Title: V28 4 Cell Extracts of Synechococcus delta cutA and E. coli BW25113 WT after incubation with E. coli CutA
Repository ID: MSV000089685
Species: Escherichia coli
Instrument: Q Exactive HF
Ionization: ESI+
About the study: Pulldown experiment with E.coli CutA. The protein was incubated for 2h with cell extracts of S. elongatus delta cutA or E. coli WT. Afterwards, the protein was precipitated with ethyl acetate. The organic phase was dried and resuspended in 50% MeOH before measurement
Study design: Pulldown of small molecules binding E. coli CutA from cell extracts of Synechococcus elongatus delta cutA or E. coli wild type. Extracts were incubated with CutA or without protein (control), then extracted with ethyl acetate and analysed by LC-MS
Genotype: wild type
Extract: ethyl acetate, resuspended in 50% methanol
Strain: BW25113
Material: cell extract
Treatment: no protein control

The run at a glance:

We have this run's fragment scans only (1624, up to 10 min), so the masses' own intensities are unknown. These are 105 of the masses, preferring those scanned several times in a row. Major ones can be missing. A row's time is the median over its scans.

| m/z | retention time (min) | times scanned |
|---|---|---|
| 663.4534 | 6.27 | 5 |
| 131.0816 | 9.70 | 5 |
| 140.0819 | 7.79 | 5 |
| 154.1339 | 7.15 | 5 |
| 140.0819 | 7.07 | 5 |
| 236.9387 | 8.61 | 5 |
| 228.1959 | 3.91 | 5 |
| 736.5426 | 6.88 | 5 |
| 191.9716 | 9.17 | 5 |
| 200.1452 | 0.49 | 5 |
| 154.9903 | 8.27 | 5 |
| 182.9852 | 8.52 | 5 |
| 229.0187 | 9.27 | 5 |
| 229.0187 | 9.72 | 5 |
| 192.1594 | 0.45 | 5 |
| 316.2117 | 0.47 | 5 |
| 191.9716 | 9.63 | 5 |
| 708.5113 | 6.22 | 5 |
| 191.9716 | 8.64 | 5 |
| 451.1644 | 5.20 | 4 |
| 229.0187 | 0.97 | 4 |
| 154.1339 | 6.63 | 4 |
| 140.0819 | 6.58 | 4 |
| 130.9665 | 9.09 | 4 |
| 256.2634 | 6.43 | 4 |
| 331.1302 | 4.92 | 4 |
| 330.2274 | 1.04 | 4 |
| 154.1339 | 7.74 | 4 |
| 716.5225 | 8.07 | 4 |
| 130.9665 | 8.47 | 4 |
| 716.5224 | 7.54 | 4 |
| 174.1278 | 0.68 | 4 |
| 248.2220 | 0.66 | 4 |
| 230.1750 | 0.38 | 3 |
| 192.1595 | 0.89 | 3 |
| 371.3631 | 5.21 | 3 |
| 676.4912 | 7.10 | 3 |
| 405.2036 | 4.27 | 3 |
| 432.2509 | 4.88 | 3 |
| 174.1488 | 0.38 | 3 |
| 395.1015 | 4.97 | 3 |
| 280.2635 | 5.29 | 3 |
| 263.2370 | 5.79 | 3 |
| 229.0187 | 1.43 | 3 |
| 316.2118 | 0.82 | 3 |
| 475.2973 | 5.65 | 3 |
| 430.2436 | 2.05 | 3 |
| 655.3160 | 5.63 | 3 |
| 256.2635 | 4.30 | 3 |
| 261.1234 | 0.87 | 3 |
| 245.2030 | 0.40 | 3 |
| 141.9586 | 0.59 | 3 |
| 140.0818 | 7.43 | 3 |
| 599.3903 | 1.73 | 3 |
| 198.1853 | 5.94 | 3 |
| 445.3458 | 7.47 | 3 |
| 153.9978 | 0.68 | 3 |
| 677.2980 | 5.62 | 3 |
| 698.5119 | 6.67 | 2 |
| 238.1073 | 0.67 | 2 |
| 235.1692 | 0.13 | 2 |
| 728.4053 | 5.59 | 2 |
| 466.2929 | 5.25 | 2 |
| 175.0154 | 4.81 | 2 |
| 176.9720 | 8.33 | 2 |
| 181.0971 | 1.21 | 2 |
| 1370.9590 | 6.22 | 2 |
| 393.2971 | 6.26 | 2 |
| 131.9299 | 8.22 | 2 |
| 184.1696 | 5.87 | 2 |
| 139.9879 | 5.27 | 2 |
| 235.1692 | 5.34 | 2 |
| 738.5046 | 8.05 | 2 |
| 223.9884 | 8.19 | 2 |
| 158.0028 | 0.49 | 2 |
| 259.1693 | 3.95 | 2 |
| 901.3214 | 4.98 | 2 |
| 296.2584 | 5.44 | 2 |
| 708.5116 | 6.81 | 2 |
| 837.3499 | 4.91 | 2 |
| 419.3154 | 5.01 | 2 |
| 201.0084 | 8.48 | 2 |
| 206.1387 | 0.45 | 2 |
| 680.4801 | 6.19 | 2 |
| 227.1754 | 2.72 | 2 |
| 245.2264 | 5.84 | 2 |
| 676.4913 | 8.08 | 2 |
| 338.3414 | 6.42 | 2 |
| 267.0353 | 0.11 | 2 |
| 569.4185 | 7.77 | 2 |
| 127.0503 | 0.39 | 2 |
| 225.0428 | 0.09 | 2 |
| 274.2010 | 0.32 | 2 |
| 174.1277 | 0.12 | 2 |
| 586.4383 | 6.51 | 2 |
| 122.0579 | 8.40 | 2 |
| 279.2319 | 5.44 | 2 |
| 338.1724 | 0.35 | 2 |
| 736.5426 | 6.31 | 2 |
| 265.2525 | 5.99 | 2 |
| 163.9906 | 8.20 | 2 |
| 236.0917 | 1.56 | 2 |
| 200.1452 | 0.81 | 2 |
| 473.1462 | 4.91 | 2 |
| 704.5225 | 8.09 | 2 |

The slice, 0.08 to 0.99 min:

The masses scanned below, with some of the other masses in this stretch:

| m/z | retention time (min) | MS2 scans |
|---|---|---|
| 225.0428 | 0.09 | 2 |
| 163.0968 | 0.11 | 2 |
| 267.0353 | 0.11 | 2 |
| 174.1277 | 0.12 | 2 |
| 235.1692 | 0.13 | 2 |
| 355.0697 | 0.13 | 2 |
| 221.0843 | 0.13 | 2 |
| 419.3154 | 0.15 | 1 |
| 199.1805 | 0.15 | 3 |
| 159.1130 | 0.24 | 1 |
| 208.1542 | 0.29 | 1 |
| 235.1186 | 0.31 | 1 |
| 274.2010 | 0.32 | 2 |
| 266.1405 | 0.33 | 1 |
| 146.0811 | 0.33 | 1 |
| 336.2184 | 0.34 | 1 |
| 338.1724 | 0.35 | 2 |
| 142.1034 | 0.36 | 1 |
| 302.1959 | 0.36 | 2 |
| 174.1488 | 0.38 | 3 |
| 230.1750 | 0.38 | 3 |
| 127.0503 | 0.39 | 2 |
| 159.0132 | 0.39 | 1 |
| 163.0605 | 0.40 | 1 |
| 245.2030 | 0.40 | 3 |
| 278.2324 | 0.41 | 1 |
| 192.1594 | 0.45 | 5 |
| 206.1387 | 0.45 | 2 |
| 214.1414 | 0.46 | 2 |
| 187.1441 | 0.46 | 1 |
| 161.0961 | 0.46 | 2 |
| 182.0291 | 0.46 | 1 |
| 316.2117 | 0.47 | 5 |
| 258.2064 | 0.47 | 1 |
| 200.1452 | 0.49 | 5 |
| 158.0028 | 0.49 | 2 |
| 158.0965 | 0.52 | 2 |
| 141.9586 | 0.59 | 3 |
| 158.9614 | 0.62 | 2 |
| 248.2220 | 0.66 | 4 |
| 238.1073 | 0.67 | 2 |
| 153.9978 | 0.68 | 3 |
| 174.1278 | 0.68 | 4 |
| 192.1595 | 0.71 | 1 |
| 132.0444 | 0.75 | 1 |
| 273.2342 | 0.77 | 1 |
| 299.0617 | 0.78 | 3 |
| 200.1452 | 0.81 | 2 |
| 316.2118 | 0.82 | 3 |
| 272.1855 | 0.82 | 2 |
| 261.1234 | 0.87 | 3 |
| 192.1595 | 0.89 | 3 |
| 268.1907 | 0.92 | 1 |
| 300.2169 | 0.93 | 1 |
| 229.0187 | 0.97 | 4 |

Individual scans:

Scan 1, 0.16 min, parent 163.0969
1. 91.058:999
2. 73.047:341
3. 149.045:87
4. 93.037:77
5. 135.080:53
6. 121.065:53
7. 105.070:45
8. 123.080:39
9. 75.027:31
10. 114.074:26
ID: Formula: undetermined. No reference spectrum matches.

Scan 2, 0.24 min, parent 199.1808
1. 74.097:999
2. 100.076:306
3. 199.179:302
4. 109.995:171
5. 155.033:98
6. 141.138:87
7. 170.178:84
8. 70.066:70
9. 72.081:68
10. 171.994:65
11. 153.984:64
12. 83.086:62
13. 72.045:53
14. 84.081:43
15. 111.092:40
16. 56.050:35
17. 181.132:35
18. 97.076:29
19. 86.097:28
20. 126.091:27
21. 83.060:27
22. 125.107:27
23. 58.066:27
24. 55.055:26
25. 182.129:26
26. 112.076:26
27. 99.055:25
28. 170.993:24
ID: [M+H]+ of C11H22N2O; best candidate, uncertain: 3-cyclohexyl-1,1-diethylurea, CCN(CC)C(=O)NC1CCCCC1. This scan alone may not settle the call. Confidence 0.52.
Fragment ions:
- 70.066: C4H8N+
- 72.045: C3H6NO+
- 72.081: C4H10N+
- 74.097: C4H12N+
- 83.086: C6H11+
- 84.081: C5H10N+
- 100.076: C5H10NO+ loss of C6H13N
- 111.092: C6H11N2+ loss of C5H12O
- 141.138: C8H17N2+ loss of C3H6O
- 199.179: precursor
Candidates for C11H22N2O [M+H]+, with the chance of each:
- 3-cyclohexyl-1,1-diethylurea, CCN(CC)C(=O)NC1CCCCC1 0.52
- other 0.48

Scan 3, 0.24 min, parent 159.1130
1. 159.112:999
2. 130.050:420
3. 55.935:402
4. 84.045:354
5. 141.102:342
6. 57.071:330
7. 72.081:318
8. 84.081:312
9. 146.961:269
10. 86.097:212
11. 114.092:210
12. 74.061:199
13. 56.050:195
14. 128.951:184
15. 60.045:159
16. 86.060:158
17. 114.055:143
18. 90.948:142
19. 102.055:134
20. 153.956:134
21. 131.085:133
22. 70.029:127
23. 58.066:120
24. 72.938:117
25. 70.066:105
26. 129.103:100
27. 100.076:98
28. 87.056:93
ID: Ion formula C7H15N2O2+; adduct and structure open. Another ion of the same compound would help confirm this. Confidence 0.94.
Fragment ions:
- 56.050: C3H6N+
- 57.071: C4H9+
- 58.066: C3H8N+
- 60.045: C2H6NO+ loss of C5H9NO
- 70.029: C3H4NO+ loss of C4H11NO
- 70.066: C4H8N+ loss of C3H7NO2
- 72.081: C4H10N+ loss of C3H5NO2
- 74.061: C3H8NO+ loss of C4H7NO
- 84.045: C4H6NO+ loss of C3H9NO
- 84.081: C5H10N+ loss of C2H5NO2
- 86.060: C4H8NO+ loss of C3H7NO
- 86.097: C5H12N+ loss of C2H3NO2
- 87.056: C3H7N2O+ loss of C4H8O
- 100.076: C5H10NO+ loss of C2H5NO
- 102.055: C4H8NO2+ loss of C3H7N
- 114.055: C5H8NO2+ loss of C2H7N
- 114.092: C6H12NO+ loss of CH3NO
- 129.103: C6H13N2O+ loss of CH2O
- 141.102: C7H13N2O+ loss of H2O
- 159.112: precursor

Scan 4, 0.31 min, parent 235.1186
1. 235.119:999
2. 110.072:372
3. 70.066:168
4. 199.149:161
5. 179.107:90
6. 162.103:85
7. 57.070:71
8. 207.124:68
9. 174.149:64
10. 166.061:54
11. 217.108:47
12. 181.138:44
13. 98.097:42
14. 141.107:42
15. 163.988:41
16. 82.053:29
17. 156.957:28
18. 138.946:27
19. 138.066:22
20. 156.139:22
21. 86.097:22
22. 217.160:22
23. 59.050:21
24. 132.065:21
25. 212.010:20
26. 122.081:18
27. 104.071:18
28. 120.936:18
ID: [M+H]+ of C11H14N4O2, probably Cyclo(his-pro), O=C1C(Cc2cnc[nH]2)N=C(O)C2CCCN12. Confidence 0.75. Class: Carboxylic acids and derivatives.
Fragment ions:
- 57.070: C4H9+
- 59.050: C3H7O+
- 70.066: C4H8N+ pyrrolinium (proline/pyrrolidine immonium)
- 86.097: C5H12N+
- 98.097: C6H12N+
- 104.071: C4H10NO2+
- 110.072: C5H8N3+ histidine immonium
- 138.066: C6H8N3O+ loss of C5H7NO
- 162.103: C9H12N3+ loss of C2H3NO2
- 166.061: C7H8N3O2+ loss of C4H7N
- 207.124: C10H15N4O+ loss of CO
- 217.108: C11H13N4O+ loss of H2O
- 235.119: precursor
Candidates for C11H14N4O2 [M+H]+, with the chance of each:
- Cyclo(his-pro), O=C1C(Cc2cnc[nH]2)N=C(O)C2CCCN12 0.75
- C=CCC1NC(=O)C(Cc2cnc[nH]2)NC1=O (in silico) 0.04
- other 0.21

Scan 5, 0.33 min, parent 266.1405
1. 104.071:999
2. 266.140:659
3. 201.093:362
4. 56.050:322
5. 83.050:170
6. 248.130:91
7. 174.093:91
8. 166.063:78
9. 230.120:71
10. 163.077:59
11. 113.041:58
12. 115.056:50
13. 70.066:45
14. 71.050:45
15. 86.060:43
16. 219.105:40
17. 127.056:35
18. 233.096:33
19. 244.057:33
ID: Low-mass fragments fit 104.071 C4H10NO2+, 83.050 C5H7O+. Formula: undetermined. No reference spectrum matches.

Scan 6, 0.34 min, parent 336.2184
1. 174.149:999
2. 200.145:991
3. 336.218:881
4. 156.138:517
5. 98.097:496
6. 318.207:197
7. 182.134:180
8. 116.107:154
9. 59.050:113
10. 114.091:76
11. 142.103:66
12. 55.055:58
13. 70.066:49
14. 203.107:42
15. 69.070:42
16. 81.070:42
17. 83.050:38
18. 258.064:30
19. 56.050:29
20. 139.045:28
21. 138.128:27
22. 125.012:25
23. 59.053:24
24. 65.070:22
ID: Low-mass fragments fit 174.149 C9H20NO2+, 156.138 C9H18NO+, 116.107 C6H14NO+, 114.091 C6H12NO+, 98.097 C6H12N+, 59.050 C3H7O+, 55.055 C4H7+. Formula: undetermined. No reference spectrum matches.

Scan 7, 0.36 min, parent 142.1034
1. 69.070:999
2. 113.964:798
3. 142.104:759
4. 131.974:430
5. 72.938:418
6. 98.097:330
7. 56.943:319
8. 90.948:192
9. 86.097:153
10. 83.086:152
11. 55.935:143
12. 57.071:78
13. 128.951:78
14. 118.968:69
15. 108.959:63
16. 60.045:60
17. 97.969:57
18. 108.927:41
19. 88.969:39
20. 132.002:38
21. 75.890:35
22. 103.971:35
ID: Formula: undetermined. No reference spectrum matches.

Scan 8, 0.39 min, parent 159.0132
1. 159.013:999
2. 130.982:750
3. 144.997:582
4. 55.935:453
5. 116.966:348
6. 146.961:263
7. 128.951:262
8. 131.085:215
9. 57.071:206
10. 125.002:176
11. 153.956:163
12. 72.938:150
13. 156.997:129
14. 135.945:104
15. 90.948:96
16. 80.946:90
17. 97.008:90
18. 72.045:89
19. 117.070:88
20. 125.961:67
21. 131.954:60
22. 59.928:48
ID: Reads as inorganic or metal-containing ion. Confidence 0.80.

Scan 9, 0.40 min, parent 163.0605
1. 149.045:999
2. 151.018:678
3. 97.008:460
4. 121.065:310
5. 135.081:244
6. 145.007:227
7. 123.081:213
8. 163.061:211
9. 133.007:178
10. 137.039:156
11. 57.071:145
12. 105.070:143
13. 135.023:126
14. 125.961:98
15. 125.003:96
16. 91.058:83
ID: Likely aluminium adduct ion: AlC5H14NOS+. Confidence 0.78.

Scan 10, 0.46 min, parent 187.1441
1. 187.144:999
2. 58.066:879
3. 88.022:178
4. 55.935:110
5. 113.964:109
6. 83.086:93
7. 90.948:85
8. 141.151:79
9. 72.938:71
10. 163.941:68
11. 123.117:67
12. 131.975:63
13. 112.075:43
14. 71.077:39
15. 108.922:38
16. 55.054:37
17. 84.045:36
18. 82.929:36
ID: Tentative composition C9H19N2O2+. Confidence 0.59.
Fragment ions:
- 55.054: C4H7+
- 58.066: C3H8N+
- 83.086: C6H11+
- 84.045: C4H6NO+
- 112.075: C6H10NO+ loss of C3H9NO
- 187.144: precursor
Candidates for C9H18N2O2 [M+H]+, with the chance of each:
- 2,2,6,6-tetramethyl-4-nitropiperidine, CC1(C)CC([N+](=O)[O-])CC(C)(C)N1 0.34
- other 0.66

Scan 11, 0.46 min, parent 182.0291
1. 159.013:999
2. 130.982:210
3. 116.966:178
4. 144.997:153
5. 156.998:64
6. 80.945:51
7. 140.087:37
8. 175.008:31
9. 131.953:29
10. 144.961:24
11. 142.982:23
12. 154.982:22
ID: Reads as inorganic or metal-containing ion. This scan alone may not settle the call. Confidence 0.78.

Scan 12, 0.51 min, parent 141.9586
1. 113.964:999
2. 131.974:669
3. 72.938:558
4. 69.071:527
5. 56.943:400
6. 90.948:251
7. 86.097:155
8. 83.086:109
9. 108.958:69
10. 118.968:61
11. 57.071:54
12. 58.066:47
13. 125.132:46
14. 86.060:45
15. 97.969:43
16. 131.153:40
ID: Reads as inorganic or metal-containing ion. Confidence 0.80.

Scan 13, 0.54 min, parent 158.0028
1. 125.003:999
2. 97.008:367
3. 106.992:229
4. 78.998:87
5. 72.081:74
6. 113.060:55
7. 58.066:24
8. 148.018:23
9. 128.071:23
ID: Formula: undetermined. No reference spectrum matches.

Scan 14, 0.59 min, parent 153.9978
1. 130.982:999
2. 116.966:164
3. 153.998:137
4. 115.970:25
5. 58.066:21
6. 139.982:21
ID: Reads as inorganic or metal-containing ion. Confidence 0.80.

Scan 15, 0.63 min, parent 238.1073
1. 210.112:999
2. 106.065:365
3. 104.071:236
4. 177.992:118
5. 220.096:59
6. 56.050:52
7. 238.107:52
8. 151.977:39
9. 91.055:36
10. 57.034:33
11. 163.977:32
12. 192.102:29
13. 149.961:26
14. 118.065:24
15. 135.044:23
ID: Likely formula C12H15NO4 ([M+H]+, ion C12H16NO4+). Confidence 0.83.
Fragment ions:
- 56.050: C3H6N+
- 104.071: C4H10NO2+
- 106.065: C7H8N+
- 210.112: C11H16NO3+ loss of CO
- 220.096: C12H14NO3+ loss of H2O
- 238.107: precursor

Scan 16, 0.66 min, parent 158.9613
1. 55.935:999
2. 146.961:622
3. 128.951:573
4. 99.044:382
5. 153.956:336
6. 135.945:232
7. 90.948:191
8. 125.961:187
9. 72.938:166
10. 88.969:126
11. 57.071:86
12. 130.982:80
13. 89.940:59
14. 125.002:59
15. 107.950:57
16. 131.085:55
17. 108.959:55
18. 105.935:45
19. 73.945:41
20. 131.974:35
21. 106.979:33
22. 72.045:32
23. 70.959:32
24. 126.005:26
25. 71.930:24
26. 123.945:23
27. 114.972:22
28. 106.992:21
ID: Reads as salt cluster ion. Confidence 0.80.

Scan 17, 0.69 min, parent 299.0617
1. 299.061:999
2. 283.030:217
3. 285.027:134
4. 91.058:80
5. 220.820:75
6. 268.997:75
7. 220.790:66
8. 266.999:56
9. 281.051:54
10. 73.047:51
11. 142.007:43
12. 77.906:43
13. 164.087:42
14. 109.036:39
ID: Reads as metal adduct ion. Confidence 0.52.

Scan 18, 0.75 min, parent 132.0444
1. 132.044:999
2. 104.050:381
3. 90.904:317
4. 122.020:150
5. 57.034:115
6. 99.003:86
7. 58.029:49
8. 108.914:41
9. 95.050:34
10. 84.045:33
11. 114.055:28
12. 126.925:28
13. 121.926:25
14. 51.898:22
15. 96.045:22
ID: Tentative composition C8H6NO+. This spectrum alone may not be enough to confirm it.

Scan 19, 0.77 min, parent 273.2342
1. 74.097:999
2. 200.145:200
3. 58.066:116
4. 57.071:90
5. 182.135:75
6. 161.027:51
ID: Low-mass fragments fit 74.097 C4H12N+, 58.066 C3H8N+. Formula: undetermined. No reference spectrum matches.

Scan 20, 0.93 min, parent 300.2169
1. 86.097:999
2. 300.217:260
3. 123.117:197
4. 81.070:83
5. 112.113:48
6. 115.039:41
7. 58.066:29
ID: Likely formula C16H29NO4 ([M+H]+, ion C16H30NO4+). Confidence 0.81.
Fragment ions:
- 81.070: C6H9+
- 86.097: C5H12N+
- 112.113: C7H14N+
- 115.039: C5H7O3+
- 123.117: C9H15+
- 300.217: precursor
Candidates for C16H29NO4 [M+H]+, with the chance of each:
- CCN1C(C)(C)CC(OC(=O)CCC(=O)OC)CC1(C)C 0.31
- CCN1C(C)(C)CC(OC(=O)CCCC(=O)O)CC1(C)C (in silico) 0.10
- other 0.59

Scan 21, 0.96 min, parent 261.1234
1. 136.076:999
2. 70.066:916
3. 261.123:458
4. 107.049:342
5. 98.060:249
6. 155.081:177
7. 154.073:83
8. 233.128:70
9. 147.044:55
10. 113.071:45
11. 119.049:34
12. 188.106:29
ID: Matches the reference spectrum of cyclo(tyrosyl-prolyl). Formula C14H16N2O3, ion [M+H]+, structure O=C1C(Cc2ccc(O)cc2)N=C(O)C2CCCN12. Class: Carboxylic acids and derivatives.
Fragment ions:
- 70.066: C4H8N+ pyrrolinium (proline/pyrrolidine immonium)
- 98.060: C5H8NO+
- 107.049: C7H7O+ hydroxybenzyl
- 113.071: C5H9N2O+
- 119.049: C8H7O+
- 136.076: C8H10NO+ tyrosine immonium
- 147.044: C9H7O2+
- 155.081: C7H11N2O2+
- 233.128: C13H17N2O2+ loss of CO
- 261.123: precursor

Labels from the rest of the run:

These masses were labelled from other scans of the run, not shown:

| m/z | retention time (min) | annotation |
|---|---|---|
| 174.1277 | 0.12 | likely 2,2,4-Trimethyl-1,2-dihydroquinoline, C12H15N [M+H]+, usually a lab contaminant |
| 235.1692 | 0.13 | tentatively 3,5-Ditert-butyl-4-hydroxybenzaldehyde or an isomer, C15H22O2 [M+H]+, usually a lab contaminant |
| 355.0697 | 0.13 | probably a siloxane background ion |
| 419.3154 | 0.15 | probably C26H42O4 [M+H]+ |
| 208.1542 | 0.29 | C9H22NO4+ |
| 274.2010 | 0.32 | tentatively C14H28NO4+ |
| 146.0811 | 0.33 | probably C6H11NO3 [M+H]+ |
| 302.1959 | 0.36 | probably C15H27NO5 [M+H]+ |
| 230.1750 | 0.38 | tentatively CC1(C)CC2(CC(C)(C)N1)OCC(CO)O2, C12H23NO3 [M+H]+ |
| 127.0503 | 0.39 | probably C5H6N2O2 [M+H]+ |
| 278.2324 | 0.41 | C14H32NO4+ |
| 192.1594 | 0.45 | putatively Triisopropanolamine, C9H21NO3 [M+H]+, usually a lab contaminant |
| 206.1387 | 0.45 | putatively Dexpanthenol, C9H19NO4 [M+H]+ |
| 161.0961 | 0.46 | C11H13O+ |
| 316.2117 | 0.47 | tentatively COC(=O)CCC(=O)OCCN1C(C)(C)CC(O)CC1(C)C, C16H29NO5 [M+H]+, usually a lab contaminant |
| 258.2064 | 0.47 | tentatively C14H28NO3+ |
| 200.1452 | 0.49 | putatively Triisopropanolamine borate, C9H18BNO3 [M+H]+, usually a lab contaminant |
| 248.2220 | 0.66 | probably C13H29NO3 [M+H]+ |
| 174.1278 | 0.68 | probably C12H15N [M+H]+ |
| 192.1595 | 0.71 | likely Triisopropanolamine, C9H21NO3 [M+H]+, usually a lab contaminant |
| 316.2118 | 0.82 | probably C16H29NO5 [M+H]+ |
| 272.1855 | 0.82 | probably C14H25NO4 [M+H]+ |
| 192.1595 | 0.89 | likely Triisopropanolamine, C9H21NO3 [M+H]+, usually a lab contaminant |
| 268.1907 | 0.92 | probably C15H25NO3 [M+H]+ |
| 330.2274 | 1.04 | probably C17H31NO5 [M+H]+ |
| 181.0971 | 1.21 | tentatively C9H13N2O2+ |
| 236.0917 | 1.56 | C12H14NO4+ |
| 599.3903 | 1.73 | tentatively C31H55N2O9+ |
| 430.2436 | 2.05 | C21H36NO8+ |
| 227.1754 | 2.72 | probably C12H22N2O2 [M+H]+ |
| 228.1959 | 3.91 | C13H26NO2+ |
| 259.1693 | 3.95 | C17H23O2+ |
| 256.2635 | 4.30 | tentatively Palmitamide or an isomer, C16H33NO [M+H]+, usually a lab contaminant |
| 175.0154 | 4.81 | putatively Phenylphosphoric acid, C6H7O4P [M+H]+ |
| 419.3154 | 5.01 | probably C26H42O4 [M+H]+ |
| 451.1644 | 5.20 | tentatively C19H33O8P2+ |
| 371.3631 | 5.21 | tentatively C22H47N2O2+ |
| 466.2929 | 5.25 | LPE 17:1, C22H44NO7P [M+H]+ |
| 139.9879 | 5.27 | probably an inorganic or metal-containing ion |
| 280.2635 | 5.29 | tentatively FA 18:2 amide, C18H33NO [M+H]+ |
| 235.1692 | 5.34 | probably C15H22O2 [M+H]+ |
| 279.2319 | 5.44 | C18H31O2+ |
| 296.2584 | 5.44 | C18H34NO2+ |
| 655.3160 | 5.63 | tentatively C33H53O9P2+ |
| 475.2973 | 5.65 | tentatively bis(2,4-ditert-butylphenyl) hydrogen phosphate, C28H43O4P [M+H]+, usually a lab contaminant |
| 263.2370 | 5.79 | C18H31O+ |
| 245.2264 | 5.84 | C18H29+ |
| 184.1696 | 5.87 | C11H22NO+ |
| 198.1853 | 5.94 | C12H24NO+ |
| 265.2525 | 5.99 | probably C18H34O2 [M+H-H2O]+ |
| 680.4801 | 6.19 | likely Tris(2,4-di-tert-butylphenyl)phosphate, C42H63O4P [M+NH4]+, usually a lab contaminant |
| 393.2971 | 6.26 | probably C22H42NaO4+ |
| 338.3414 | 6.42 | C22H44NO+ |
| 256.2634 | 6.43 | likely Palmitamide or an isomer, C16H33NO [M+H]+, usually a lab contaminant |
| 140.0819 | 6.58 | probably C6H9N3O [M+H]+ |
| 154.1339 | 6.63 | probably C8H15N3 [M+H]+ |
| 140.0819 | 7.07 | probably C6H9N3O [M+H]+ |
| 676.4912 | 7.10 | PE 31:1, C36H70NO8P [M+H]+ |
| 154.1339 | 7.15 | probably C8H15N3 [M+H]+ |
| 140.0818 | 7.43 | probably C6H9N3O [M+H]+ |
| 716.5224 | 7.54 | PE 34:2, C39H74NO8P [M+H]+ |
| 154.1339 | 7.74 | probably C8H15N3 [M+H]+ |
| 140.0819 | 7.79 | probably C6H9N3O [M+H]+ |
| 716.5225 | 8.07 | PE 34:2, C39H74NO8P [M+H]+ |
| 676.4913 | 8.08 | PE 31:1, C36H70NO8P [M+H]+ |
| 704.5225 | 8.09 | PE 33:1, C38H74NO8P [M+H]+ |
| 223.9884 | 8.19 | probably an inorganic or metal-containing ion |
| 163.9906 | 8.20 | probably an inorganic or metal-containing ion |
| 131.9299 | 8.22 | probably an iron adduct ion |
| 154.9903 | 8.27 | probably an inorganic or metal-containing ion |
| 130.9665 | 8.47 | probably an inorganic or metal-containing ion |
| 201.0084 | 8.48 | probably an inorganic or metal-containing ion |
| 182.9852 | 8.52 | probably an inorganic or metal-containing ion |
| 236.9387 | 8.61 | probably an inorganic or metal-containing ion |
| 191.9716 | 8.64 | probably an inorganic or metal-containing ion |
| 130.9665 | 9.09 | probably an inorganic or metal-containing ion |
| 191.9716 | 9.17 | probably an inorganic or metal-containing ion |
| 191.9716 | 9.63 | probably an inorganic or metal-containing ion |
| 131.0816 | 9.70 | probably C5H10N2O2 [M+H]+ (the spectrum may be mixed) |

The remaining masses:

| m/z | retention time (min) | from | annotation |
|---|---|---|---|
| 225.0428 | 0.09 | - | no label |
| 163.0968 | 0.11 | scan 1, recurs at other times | no label (perhaps background, or a peak's tail) |
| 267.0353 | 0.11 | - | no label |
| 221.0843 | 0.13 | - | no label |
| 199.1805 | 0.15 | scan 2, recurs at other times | tentatively 3-cyclohexyl-1,1-diethylurea, C11H22N2O [M+H]+ (perhaps background, or a peak's tail) |
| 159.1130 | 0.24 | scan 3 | probably C7H15N2O2+ |
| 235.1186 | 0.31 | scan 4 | likely Cyclo(his-pro), C11H14N4O2 [M+H]+ |
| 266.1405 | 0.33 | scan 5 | no label |
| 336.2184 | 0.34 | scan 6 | no label |
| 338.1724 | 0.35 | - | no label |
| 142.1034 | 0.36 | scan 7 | no label |
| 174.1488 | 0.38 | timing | probably [M+H-H2O]+ of the molecule that gives 192.1594 (putatively Triisopropanolamine), usually a lab contaminant |
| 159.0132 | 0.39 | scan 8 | probably an inorganic or metal-containing ion |
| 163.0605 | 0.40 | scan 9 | probably an aluminium adduct ion |
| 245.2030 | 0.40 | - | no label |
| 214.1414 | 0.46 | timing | probably [M+Na]+ of the molecule that gives 192.1594 (putatively Triisopropanolamine), usually a lab contaminant |
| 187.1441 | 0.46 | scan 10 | tentatively C9H19N2O2+ |
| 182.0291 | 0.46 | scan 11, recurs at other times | probably an inorganic or metal-containing ion (perhaps background, or a peak's tail) |
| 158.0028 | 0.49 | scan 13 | no label |
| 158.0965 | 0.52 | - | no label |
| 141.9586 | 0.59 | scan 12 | probably an inorganic or metal-containing ion |
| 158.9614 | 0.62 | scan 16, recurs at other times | probably a salt cluster ion (perhaps background, or a peak's tail) |
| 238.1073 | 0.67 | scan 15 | probably C12H15NO4 [M+H]+ |
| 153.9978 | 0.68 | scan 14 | probably an inorganic or metal-containing ion |
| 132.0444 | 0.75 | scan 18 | tentatively C8H6NO+ |
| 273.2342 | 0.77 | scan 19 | no label |
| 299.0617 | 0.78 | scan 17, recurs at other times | probably a metal adduct ion (perhaps background, or a peak's tail) |
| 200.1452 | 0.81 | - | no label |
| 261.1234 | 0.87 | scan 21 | putatively cyclo(tyrosyl-prolyl), C14H16N2O3 [M+H]+ |
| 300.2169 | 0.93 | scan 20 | probably C16H29NO4 [M+H]+ |
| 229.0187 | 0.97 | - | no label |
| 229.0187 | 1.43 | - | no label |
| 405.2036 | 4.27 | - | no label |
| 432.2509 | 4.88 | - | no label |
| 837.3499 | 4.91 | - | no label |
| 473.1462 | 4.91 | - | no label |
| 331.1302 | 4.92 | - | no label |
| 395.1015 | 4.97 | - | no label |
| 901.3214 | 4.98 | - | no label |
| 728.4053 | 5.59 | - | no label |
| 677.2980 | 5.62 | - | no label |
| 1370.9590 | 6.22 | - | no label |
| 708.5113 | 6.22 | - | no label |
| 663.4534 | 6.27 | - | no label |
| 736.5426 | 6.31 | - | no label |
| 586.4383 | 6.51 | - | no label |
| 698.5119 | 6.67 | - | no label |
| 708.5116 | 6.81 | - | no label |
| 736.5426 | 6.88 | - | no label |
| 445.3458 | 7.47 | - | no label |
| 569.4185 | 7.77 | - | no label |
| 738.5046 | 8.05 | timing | probably [M+Na]+ of the molecule that gives 716.5225 (PE 34:2) |
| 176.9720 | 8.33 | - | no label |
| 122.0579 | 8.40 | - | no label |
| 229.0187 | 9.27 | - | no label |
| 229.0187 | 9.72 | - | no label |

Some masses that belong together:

- At 0.45 min, 3 masses probably come from one molecule, putatively Triisopropanolamine (C9H21NO3), usually a lab contaminant: 192.1594 [M+H]+, 214.1414 [M+Na]+ and 174.1488 [M+H-H2O]+.
- At 8.07 min, 2 masses probably come from one molecule, PE 34:2 (C39H74NO8P): 716.5225 [M+H]+ and 738.5046 [M+Na]+.